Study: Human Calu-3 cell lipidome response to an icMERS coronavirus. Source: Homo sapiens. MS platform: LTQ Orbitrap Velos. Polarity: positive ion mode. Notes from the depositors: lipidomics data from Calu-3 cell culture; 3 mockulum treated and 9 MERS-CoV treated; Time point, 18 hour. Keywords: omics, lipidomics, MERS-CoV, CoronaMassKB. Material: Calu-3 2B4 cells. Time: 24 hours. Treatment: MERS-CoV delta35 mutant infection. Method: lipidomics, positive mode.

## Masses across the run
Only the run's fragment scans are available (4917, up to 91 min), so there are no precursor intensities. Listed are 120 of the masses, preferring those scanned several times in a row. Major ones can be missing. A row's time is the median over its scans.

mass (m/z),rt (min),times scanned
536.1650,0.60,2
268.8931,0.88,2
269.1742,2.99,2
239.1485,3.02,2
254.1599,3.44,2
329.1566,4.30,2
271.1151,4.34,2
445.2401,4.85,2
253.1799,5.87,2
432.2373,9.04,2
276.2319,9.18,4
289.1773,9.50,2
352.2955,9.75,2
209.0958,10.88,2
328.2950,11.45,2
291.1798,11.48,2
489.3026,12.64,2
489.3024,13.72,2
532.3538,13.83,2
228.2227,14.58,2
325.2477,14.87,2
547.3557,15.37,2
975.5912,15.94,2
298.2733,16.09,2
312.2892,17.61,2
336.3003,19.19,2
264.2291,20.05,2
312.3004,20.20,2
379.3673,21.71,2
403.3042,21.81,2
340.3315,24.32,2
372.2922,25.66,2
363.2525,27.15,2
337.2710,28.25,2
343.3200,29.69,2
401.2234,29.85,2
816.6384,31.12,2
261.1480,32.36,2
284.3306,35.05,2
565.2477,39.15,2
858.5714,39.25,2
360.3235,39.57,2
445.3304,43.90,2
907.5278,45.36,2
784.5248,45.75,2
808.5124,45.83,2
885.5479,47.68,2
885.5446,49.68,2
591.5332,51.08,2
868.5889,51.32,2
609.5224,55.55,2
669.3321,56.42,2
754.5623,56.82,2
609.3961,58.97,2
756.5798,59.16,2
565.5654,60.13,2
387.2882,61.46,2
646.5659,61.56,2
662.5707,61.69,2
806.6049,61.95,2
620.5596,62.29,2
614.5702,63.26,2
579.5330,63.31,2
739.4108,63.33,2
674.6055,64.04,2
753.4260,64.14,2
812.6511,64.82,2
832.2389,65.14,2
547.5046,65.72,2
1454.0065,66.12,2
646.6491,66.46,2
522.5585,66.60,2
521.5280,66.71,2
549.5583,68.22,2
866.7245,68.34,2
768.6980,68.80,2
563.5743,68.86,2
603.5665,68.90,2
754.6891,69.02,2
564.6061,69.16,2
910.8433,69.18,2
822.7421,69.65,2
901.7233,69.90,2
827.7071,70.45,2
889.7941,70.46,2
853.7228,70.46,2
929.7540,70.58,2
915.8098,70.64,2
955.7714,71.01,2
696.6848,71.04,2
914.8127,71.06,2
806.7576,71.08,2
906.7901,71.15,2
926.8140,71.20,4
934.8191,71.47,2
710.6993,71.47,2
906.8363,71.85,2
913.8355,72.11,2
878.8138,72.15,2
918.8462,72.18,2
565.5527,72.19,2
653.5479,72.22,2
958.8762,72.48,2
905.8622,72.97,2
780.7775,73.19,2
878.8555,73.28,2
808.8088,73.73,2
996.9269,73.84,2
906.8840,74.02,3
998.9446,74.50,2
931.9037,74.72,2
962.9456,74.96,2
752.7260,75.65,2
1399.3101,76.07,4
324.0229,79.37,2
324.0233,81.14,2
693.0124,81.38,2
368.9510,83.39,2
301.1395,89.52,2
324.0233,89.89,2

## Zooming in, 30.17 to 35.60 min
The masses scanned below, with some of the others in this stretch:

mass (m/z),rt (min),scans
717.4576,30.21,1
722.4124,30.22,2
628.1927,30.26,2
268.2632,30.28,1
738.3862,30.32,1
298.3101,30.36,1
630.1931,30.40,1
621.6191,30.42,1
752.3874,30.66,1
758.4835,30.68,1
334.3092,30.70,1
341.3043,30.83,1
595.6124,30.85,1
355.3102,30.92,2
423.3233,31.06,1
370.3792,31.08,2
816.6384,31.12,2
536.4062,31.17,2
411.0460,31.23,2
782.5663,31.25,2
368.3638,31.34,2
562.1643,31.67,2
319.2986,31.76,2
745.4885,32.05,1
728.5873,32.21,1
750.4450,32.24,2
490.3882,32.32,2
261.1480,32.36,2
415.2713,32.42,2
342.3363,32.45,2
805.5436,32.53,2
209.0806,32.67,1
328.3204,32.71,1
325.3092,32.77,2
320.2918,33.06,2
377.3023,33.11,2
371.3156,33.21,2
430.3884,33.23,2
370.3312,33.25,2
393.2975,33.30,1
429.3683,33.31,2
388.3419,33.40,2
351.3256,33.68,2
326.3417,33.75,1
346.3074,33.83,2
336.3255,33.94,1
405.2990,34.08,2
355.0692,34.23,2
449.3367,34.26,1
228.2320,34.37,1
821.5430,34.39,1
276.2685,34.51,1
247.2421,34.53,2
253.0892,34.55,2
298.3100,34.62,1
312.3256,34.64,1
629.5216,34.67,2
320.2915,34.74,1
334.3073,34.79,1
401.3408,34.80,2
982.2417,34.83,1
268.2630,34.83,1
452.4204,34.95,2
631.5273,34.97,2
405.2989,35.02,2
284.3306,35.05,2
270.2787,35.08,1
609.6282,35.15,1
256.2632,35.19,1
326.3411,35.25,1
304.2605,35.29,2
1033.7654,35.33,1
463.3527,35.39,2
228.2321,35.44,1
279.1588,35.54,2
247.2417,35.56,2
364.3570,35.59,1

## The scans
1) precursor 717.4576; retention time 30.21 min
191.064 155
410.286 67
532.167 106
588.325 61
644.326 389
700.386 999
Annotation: Best ion formula, uncertain: C42H61N4O6+. A better scan would help confirm this. Much of the strong signal is not assigned to this ion.

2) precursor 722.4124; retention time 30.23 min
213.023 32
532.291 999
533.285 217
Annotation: [M+Na]+ of C42H57N3O6; best candidate, uncertain: Antioxidant TH-1790, Cc1cc(C(C)(C)C)c(O)c(C)c1Cn1c(=O)n(Cc2c(C)cc(C(C)(C)C)c(O)c2C)c(=O)n(Cc2c(C)cc(C(C)(C)C)c(O)c2C)c1=O. (p = 0.53). Class: Benzene and substituted derivatives. A better scan would help confirm this.
Structure candidates for C42H57N3O6 [M+Na]+, most likely first:
- 0.53 Antioxidant TH-1790, Cc1cc(C(C)(C)C)c(O)c(C)c1Cn1c(=O)n(Cc2c(C)cc(C(C)(C)C)c(O)c2C)c(=O)n(Cc2c(C)cc(C(C)(C)C)c(O)c2C)c1=O
- 0.03 CCc1cc(Cn2c(=O)n(Cc3cc(CC)c(O)c(C(C)(C)C)c3)c(=O)n(Cc3cc(CC)c(O)c(C(C)(C)C)c3)c2=O)cc(C(C)(C)C)c1O
- 0.03 CC(C)c1cc(Cn2c(=O)n(Cc3cc(C(C)C)c(O)c(C(C)C)c3)c(=O)n(Cc3cc(C(C)C)c(O)c(C(C)C)c3)c2=O)cc(C(C)C)c1O
- 0.41 not listed
Fragment ions:
- m/z 532.291 C30H41N2NaO5+•
- m/z 533.285 C29H40N3NaO5+•

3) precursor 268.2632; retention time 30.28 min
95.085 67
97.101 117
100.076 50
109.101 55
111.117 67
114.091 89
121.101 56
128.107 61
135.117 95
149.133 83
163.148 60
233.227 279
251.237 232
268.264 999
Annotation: A weak lead: FA 17:1 amide, C17H33NO, [M+H]+. (p = 0.60).
Fragment ions:
- m/z 95.085 C7H11+
- m/z 97.101 C7H13+
- m/z 100.076 C5H10NO+
- m/z 109.101 C8H13+
- m/z 111.117 C8H15+
- m/z 114.091 C6H12NO+
- m/z 121.101 C9H13+
- m/z 128.107 C7H14NO+
- m/z 135.117 C10H15+
- m/z 233.227 C17H29+ (H2O + NH3 lost)
- m/z 251.237 C17H31O+ (NH3 lost)
- m/z 268.264 C17H34NO+ precursor

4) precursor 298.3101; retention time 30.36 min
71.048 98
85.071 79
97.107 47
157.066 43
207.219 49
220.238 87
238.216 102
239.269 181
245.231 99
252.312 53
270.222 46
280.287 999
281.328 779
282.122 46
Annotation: Best ion formula, uncertain: C19H40NO+. Much of the strong signal is not assigned to this ion.

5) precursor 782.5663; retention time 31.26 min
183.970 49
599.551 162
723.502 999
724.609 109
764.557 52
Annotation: Ion formula C42H82NNaO8P+; adduct and structure open. A better scan would help confirm this. Much of the strong signal is not assigned to this ion.

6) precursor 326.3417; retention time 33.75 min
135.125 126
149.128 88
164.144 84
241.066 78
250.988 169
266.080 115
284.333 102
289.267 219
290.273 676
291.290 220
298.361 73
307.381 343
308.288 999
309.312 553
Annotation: Neutral losses: C2H2O to 284.333.

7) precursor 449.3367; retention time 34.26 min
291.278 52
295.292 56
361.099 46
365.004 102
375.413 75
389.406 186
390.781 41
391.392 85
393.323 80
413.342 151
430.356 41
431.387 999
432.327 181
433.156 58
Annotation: Best ion formula, uncertain: C26H45N2O4+. A better scan would help confirm this. Much of the strong signal is not assigned to this ion.

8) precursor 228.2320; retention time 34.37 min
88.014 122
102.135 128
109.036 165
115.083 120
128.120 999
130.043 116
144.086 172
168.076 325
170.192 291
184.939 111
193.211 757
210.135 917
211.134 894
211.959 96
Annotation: Best ion formula, uncertain: C14H30NO+. Much of the strong signal is not assigned to this ion.

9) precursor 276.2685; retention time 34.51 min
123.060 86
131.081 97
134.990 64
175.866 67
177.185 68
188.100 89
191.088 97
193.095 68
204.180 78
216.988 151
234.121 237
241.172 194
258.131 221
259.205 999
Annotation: Ion formula C19H34N+; adduct and structure open. A better scan would help confirm this. Much of the strong signal is not assigned to this ion.

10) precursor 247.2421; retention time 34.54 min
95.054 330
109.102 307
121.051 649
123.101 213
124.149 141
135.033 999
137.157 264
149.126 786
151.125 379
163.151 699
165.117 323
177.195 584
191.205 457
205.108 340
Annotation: Ion formula C18H31+; adduct and structure open. A better scan would help confirm this. Much of the strong signal is not assigned to this ion.

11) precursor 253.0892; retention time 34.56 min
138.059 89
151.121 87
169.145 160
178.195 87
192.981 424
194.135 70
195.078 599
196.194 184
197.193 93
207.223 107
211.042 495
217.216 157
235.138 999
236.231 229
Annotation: Neutral losses: C3H6 to 211.042.

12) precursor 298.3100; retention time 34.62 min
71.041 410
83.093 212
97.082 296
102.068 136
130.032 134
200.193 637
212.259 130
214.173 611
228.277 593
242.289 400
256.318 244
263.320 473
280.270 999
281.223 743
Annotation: Best ion formula, uncertain: C19H40NO+. Much of the strong signal is not assigned to this ion.

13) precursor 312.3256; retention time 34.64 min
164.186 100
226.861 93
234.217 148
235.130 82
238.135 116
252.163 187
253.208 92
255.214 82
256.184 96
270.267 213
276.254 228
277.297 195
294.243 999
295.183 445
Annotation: Best ion formula, uncertain: C20H42NO+. A better scan would help confirm this.

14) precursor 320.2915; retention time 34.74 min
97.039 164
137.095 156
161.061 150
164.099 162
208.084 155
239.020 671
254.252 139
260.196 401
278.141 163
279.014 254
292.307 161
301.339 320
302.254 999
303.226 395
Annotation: Best ion formula, uncertain: C19H39NNaO+. This ion alone may not settle the call. Much of the strong signal is not assigned to this ion.

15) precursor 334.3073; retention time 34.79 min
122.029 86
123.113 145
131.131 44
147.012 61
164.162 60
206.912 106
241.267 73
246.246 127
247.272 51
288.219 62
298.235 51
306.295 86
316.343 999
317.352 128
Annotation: Best ion formula, uncertain: C20H41NNaO+. This ion alone may not settle the call. Much of the strong signal is not assigned to this ion.

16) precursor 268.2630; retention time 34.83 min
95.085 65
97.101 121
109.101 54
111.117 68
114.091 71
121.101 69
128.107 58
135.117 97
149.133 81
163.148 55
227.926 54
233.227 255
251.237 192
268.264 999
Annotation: A weak lead: FA 17:1 amide, C17H33NO, [M+H]+. (p = 0.61).
Fragment ions:
- m/z 95.085 C7H11+
- m/z 97.101 C7H13+
- m/z 109.101 C8H13+
- m/z 111.117 C8H15+
- m/z 114.091 C6H12NO+
- m/z 121.101 C9H13+
- m/z 128.107 C7H14NO+
- m/z 135.117 C10H15+
- m/z 233.227 C17H29+ (H2O + NH3 lost)
- m/z 251.237 C17H31O+ (NH3 lost)
- m/z 268.264 C17H34NO+ precursor

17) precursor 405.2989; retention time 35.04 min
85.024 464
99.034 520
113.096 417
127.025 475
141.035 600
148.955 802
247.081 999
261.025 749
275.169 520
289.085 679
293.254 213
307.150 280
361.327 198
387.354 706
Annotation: Best ion formula, uncertain: C25H41O4+. Much of the strong signal is not assigned to this ion.

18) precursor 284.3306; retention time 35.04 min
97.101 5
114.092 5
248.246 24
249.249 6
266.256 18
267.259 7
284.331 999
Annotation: Unassigned.

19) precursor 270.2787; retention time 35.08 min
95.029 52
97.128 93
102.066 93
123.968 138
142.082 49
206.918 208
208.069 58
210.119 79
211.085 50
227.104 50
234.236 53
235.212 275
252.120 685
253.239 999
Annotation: Best ion formula, uncertain: C17H36NO+. A better scan would help confirm this. Much of the strong signal is not assigned to this ion.

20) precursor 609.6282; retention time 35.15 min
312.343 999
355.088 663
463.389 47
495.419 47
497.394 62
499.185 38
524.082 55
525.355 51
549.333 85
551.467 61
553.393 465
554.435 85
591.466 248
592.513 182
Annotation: Reads as siloxane background ion. A better scan would help confirm this. (p = 0.93)

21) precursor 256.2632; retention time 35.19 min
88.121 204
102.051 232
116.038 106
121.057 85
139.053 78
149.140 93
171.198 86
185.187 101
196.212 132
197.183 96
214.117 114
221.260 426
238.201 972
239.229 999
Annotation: Best ion formula, uncertain: C16H34NO+. A better scan would help confirm this. Much of the strong signal is not assigned to this ion.

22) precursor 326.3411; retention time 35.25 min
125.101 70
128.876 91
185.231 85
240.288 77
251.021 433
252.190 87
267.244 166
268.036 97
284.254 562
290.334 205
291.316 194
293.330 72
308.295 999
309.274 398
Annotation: Ion formula C21H44NO+; adduct and structure open. A better scan would help confirm this. Much of the strong signal is not assigned to this ion.

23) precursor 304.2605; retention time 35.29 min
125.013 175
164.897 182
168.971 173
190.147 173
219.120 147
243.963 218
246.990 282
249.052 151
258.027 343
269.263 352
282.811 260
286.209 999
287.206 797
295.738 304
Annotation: Best ion formula, uncertain: C18H35NNaO+. This ion alone may not settle the call. Much of the strong signal is not assigned to this ion.

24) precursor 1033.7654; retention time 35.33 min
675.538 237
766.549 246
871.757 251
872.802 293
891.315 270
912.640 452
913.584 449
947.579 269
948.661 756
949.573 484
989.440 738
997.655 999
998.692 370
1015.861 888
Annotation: Best ion formula, uncertain: C59H105N2O12+. This ion alone may not settle the call. Much of the strong signal is not assigned to this ion.

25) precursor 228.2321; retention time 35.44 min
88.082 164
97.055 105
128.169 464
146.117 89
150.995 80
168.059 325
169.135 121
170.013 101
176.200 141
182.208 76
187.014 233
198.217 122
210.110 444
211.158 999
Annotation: Best ion formula, uncertain: C14H30NO+. A better scan would help confirm this. Much of the strong signal is not assigned to this ion.

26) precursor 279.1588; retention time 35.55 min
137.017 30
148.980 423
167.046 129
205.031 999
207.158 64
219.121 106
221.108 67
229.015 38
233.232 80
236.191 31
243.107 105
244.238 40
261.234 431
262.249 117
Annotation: Best ion formula, uncertain: C16H23O4+. A better scan would help confirm this. Much of the strong signal is not assigned to this ion.

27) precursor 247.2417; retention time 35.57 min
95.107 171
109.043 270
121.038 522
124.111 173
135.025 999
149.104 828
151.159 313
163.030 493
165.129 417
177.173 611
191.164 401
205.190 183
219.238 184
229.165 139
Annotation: Ion formula C18H31+; adduct and structure open. A better scan would help confirm this. Much of the strong signal is not assigned to this ion.

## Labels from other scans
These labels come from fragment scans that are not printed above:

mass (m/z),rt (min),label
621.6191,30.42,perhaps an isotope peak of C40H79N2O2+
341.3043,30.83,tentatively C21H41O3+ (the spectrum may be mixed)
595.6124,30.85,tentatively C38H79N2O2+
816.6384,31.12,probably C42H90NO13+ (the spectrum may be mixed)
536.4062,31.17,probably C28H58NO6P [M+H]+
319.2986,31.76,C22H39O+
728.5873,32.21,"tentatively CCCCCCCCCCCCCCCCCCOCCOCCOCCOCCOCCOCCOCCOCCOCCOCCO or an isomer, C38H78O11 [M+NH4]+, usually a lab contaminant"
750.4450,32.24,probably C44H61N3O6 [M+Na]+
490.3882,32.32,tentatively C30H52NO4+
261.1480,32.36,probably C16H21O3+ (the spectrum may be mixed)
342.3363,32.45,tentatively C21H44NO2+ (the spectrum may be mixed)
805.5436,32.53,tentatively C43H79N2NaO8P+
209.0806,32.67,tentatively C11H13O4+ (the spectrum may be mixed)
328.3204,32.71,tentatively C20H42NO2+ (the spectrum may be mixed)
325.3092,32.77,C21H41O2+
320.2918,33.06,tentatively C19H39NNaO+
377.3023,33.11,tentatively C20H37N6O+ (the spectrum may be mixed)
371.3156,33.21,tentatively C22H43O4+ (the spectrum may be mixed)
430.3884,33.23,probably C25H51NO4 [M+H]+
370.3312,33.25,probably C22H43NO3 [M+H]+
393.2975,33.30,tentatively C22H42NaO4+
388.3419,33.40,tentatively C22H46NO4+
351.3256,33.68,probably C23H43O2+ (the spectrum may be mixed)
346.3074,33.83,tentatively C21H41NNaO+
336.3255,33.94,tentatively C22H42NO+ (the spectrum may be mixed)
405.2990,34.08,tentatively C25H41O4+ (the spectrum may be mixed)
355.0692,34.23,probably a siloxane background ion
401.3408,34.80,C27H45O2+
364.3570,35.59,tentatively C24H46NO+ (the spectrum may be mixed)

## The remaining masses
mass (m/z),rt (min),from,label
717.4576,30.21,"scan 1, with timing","probably [M+NH4]+ of the molecule that gives 722.4124 (tentatively Antioxidant TH-1790), usually a lab contaminant"
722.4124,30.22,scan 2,"tentatively Antioxidant TH-1790, C42H57N3O6 [M+Na]+, usually a lab contaminant"
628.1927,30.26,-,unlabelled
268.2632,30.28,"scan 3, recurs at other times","tentatively FA 17:1 amide, C17H33NO [M+H]+, usually a lab contaminant (perhaps background, or a peak's tail)"
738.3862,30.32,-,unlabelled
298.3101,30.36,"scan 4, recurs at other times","tentatively C19H40NO+ (the spectrum may be mixed) (perhaps background, or a peak's tail)"
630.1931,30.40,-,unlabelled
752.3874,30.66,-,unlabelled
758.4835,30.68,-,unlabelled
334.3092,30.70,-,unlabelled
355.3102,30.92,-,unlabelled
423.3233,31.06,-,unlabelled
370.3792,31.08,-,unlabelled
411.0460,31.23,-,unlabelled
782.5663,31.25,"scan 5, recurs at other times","probably C42H82NNaO8P+ (the spectrum may be mixed) (perhaps background, or a peak's tail)"
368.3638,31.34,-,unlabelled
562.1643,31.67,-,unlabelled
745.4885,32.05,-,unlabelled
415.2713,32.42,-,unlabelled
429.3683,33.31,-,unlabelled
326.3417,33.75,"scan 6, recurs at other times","unlabelled (perhaps background, or a peak's tail)"
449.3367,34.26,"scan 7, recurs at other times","tentatively C26H45N2O4+ (the spectrum may be mixed) (perhaps background, or a peak's tail)"
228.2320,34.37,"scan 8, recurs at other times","tentatively C14H30NO+ (the spectrum may be mixed) (perhaps background, or a peak's tail)"
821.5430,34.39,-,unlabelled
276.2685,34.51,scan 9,probably C19H34N+ (the spectrum may be mixed)
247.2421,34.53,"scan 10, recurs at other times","probably C18H31+ (the spectrum may be mixed) (perhaps background, or a peak's tail)"
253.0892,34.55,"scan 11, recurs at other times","unlabelled (perhaps background, or a peak's tail)"
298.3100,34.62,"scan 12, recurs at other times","tentatively C19H40NO+ (the spectrum may be mixed) (perhaps background, or a peak's tail)"
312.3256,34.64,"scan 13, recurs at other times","tentatively C20H42NO+ (perhaps background, or a peak's tail)"
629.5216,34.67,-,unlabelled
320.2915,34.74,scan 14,tentatively C19H39NNaO+ (the spectrum may be mixed)
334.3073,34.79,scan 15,tentatively C20H41NNaO+ (the spectrum may be mixed)
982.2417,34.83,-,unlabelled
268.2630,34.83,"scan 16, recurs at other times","tentatively FA 17:1 amide, C17H33NO [M+H]+ (perhaps background, or a peak's tail)"
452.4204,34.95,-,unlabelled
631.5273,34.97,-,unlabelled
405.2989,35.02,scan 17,tentatively C25H41O4+ (the spectrum may be mixed)
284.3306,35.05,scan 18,unlabelled
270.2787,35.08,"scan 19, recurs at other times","tentatively C17H36NO+ (the spectrum may be mixed) (perhaps background, or a peak's tail)"
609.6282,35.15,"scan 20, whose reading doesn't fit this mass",unlabelled
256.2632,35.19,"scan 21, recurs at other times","tentatively C16H34NO+ (the spectrum may be mixed) (perhaps background, or a peak's tail)"
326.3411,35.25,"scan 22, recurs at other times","probably C21H44NO+ (the spectrum may be mixed) (perhaps background, or a peak's tail)"
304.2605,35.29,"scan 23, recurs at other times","tentatively C18H35NNaO+ (the spectrum may be mixed) (perhaps background, or a peak's tail)"
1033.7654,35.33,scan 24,tentatively C59H105N2O12+ (the spectrum may be mixed)
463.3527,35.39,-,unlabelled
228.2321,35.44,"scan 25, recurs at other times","tentatively C14H30NO+ (the spectrum may be mixed) (perhaps background, or a peak's tail)"
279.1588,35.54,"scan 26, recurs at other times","tentatively C16H23O4+ (the spectrum may be mixed) (perhaps background, or a peak's tail)"
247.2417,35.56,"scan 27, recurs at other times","probably C18H31+ (the spectrum may be mixed) (perhaps background, or a peak's tail)"

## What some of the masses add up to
- At 30.22 min, 2 masses probably come from one molecule, tentatively Antioxidant TH-1790 (C42H57N3O6), usually a lab contaminant: 722.4124 [M+Na]+ and 717.4576 [M+NH4]+.